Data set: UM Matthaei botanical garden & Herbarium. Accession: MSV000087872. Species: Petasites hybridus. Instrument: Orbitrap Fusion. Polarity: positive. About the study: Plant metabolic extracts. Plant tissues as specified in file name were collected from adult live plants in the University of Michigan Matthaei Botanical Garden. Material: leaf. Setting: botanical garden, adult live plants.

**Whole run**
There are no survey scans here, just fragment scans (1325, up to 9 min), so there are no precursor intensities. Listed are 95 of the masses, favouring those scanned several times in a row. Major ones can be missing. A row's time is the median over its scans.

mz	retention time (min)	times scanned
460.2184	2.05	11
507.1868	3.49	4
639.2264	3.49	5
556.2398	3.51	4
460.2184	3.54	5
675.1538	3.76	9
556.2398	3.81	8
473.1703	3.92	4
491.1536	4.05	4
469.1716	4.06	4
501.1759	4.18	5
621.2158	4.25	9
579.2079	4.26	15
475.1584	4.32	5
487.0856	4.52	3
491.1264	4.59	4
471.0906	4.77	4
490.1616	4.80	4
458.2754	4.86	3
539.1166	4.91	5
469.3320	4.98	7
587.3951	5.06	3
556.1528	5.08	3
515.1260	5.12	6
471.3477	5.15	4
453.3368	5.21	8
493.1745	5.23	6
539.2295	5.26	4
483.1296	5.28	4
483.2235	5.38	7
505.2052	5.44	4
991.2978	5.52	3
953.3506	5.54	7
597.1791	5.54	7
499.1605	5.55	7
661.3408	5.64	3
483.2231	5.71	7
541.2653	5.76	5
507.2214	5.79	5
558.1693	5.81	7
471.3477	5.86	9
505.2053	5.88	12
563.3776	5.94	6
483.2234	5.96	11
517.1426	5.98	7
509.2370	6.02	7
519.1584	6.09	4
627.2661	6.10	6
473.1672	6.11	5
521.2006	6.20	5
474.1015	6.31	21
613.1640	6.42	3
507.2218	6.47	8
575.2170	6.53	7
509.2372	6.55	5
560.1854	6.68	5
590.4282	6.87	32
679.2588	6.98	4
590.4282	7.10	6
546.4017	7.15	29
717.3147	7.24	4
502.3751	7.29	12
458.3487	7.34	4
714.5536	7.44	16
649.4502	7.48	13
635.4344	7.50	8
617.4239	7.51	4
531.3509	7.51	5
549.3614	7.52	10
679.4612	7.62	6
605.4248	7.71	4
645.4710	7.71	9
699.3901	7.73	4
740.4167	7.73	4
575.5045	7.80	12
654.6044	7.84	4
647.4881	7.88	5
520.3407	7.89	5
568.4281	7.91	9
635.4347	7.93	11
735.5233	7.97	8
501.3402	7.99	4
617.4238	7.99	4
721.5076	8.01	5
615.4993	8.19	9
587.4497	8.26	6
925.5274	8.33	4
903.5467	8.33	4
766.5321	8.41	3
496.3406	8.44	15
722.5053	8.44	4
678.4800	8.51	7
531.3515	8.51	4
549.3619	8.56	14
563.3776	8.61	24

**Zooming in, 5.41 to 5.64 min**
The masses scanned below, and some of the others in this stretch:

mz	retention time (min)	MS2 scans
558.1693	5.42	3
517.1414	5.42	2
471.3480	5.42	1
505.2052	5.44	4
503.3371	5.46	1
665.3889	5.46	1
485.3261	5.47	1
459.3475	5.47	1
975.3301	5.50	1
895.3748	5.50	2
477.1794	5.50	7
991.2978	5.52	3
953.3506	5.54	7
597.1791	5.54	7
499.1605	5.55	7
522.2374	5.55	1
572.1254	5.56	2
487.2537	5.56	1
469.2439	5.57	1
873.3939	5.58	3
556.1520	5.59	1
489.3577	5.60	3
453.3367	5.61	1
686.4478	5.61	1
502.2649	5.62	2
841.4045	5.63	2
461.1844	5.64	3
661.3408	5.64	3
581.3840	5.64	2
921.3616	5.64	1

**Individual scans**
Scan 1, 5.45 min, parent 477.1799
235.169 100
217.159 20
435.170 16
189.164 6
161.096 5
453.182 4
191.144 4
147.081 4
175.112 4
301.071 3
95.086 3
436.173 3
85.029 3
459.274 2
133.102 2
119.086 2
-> Ion C21H33O10S+, likely [M+H]+ of C21H32O10S; structure open. (p = 0.70).
Peak assignments:
  435.170: C19H31O9S+ (loss of C2H2O)
  235.169: C15H23O2+
  217.159: C15H21O+
  191.144: C13H19O+
  189.164: C14H21+
  161.096: C11H13O+

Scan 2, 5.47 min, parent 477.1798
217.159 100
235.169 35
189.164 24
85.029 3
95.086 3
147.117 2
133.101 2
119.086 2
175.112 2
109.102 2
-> Ion formula probably C21H33O10S+. (p = 0.75).
Peak assignments:
  235.169: C15H23O2+
  217.159: C15H21O+
  189.164: C14H21+

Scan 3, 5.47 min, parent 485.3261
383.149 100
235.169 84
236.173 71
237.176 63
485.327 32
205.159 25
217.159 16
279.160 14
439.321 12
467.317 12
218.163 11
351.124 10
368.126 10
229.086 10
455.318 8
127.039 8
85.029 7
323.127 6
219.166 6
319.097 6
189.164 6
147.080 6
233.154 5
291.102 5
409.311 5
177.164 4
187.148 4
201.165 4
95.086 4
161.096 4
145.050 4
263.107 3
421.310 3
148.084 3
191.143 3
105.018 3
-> Ion formula C30H45O5+; adduct and structure open. Some main peaks are unassigned, so the spectrum may be mixed.

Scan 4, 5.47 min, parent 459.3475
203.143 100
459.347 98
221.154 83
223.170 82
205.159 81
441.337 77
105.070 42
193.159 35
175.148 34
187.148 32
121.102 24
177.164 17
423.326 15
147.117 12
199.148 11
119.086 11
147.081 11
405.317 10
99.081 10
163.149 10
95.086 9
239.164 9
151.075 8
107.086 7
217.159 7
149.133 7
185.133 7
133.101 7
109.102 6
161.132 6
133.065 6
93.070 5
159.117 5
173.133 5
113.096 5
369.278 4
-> Ion formula C29H47O4+; adduct and structure open. (p = 1.00).
Peak assignments:
  459.347: C29H47O4+ precursor
  441.337: C29H45O3+ (loss of H2O)
  423.326: C29H43O2+ (loss of 2 H2O)
  405.317: C29H41O+ (loss of 3 H2O)
  369.278: C25H37O2+ (loss of C4H10O2)
  239.164: C14H23O3+
  223.170: C14H23O2+
  221.154: C14H21O2+
  217.159: C15H21O+
  205.159: C14H21O+
  203.143: C14H19O+
  199.148: C15H19+
  193.159: C13H21O+
  187.148: C14H19+
  185.133: C14H17+
  177.164: C13H21+
  175.148: C13H19+
  173.133: C13H17+
  163.149: C12H19+
  161.132: C12H17+
  159.117: C12H15+
  151.075: C9H11O2+
  149.133: C11H17+
  147.117: C11H15+
  147.081: C10H11O+
  133.101: C10H13+
  133.065: C9H9O+
  121.102: C9H13+
  119.086: C9H11+
  113.096: C7H13O+
  109.102: C8H13+
  107.086: C8H11+
  105.070: C8H9+
  99.081: C6H11O+
  95.086: C7H11+
  93.070: C7H9+

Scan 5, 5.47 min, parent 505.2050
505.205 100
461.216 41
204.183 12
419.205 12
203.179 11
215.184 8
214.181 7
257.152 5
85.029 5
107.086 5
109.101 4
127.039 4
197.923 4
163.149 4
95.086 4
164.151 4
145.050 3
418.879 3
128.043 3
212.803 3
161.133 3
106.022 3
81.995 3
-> Ion formula probably C24H34NaO10+. (p = 0.70).
Peak assignments:
  505.205: C24H34NaO10+ precursor
  461.216: C23H34NaO8+ (loss of CO2)
  419.205: C21H32NaO7+ (loss of C3H2O3)
  257.152: C15H22NaO2+
  203.179: C15H23+
  163.149: C12H19+
  161.133: C12H17+
  145.050: C6H9O4+
  127.039: C6H7O3+
  109.101: C8H13+
  107.086: C8H11+
  95.086: C7H11+
  85.029: C4H5O2+

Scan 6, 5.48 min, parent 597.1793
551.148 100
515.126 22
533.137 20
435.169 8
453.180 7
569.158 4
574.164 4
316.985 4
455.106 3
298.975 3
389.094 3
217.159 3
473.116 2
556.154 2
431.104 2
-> Ion formula probably C25H34NaO15+. This scan alone may not settle the call. Some main peaks are unassigned, so the spectrum may be mixed.

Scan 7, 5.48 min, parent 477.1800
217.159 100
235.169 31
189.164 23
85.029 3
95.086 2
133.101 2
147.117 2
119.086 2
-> Ion formula probably C21H33O10S+. (p = 0.75).
Peak assignments:
  235.169: C15H23O2+
  217.159: C15H21O+
  189.164: C14H21+

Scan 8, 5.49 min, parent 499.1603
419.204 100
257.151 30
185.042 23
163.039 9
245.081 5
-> Ion formula probably C21H32NaO10S+. (p = 0.67).
Peak assignments:
  419.204: C21H32NaO7+ (loss of SO3)
  257.151: C15H22NaO2+
  245.081: C14H13O4+
  163.039: C9H7O3+

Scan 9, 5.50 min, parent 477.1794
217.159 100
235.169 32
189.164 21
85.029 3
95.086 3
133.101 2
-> Ion formula probably C21H33O10S+. (p = 0.75).
Peak assignments:
  235.169: C15H23O2+
  217.159: C15H21O+
  189.164: C14H21+

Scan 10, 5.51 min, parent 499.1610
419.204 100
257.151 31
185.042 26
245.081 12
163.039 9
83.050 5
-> Ion formula probably C21H32NaO10S+. (p = 0.67).
Peak assignments:
  419.204: C21H32NaO7+ (loss of SO3)
  257.151: C15H22NaO2+
  245.081: C14H13O4+
  163.039: C9H7O3+
  83.050: C5H7O+

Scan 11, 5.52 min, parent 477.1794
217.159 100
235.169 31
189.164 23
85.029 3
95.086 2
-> Ion formula probably C21H33O10S+. (p = 0.75).
Peak assignments:
  235.169: C15H23O2+
  217.159: C15H21O+
  189.164: C14H21+

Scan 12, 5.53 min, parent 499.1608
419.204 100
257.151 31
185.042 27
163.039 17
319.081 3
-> Ion formula probably C21H32NaO10S+. (p = 0.67).
Peak assignments:
  419.204: C21H32NaO7+ (loss of SO3)
  257.151: C15H22NaO2+
  163.039: C9H7O3+

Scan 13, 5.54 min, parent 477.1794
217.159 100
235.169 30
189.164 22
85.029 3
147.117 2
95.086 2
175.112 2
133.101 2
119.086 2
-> Ion formula probably C21H33O10S+. (p = 0.75).
Peak assignments:
  235.169: C15H23O2+
  217.159: C15H21O+
  189.164: C14H21+

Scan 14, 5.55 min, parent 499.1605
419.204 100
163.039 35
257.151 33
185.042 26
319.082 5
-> Ion formula probably C21H32NaO10S+. (p = 0.67).
Peak assignments:
  419.204: C21H32NaO7+ (loss of SO3)
  319.082: C11H20NaO7S+
  257.151: C15H22NaO2+
  163.039: C9H7O3+

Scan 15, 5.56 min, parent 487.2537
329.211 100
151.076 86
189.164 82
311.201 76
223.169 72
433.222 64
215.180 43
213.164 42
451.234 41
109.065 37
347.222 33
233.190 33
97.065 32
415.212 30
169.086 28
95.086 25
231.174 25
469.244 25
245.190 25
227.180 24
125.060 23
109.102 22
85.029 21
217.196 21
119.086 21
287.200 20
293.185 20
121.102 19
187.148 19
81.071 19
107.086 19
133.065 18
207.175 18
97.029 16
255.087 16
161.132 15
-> Ion formula C24H39O10+; adduct and structure open. This scan alone may not settle the call. (p = 0.91).
Peak assignments:
  469.244: C24H37O9+ (loss of H2O)
  451.234: C24H35O8+ (loss of 2 H2O)
  433.222: C24H33O7+ (loss of 3 H2O)
  415.212: C24H31O6+
  347.222: C21H31O4+
  329.211: C21H29O3+
  311.201: C21H27O2+
  255.087: C12H15O6+
  245.190: C17H25O+
  233.190: C16H25O+
  231.174: C16H23O+
  227.180: C17H23+
  223.169: C14H23O2+
  217.196: C16H25+
  215.180: C16H23+
  213.164: C16H21+
  207.175: C14H23O+
  189.164: C14H21+
  187.148: C14H19+
  169.086: C9H13O3+
  161.132: C12H17+
  151.076: C9H11O2+
  133.065: C9H9O+
  125.060: C7H9O2+
  121.102: C9H13+
  119.086: C9H11+
  109.102: C8H13+
  109.065: C7H9O+
  107.086: C8H11+
  97.065: C6H9O+
  97.029: C5H5O2+
  95.086: C7H11+
  85.029: C4H5O2+
  81.071: C6H9+

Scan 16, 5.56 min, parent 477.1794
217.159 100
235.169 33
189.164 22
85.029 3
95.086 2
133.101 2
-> Ion formula probably C21H33O10S+. (p = 0.75).
Peak assignments:
  235.169: C15H23O2+
  217.159: C15H21O+
  189.164: C14H21+

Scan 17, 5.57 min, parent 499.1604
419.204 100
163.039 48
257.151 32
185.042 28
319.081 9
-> Ion formula probably C21H32NaO10S+. (p = 0.67).
Peak assignments:
  419.204: C21H32NaO7+ (loss of SO3)
  257.151: C15H22NaO2+
  163.039: C9H7O3+

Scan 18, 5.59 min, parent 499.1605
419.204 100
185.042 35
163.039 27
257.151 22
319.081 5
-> Ion formula probably C21H32NaO10S+. (p = 0.67).
Peak assignments:
  419.204: C21H32NaO7+ (loss of SO3)
  257.151: C15H22NaO2+
  163.039: C9H7O3+

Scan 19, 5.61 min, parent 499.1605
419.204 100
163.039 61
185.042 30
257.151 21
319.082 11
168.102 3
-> Ion formula probably C21H32NaO10S+. (p = 0.67).
Peak assignments:
  419.204: C21H32NaO7+ (loss of SO3)
  319.082: C11H20NaO7S+
  257.151: C15H22NaO2+
  163.039: C9H7O3+

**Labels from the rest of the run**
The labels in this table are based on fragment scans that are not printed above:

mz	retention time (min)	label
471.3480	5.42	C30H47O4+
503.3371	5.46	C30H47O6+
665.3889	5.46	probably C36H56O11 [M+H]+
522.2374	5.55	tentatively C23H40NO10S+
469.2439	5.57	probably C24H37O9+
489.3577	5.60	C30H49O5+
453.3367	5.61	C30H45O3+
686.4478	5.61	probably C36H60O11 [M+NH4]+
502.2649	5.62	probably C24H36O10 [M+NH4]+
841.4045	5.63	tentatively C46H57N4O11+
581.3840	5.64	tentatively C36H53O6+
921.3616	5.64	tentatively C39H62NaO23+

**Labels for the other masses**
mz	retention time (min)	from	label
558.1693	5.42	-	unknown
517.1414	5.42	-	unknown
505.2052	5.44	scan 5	tentatively C24H34NaO10+
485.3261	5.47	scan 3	probably C30H45O5+ (the spectrum may be mixed)
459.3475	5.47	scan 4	C29H47O4+
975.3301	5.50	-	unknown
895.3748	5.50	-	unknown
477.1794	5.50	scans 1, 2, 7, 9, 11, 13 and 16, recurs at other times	probably C21H32O10S [M+H]+ (perhaps background, or a peak's tail)
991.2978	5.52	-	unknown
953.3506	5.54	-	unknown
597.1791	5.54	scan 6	tentatively C25H34NaO15+ (the spectrum may be mixed)
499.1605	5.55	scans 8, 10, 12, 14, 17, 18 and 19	tentatively C21H32NaO10S+
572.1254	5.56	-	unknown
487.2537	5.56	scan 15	probably C24H39O10+
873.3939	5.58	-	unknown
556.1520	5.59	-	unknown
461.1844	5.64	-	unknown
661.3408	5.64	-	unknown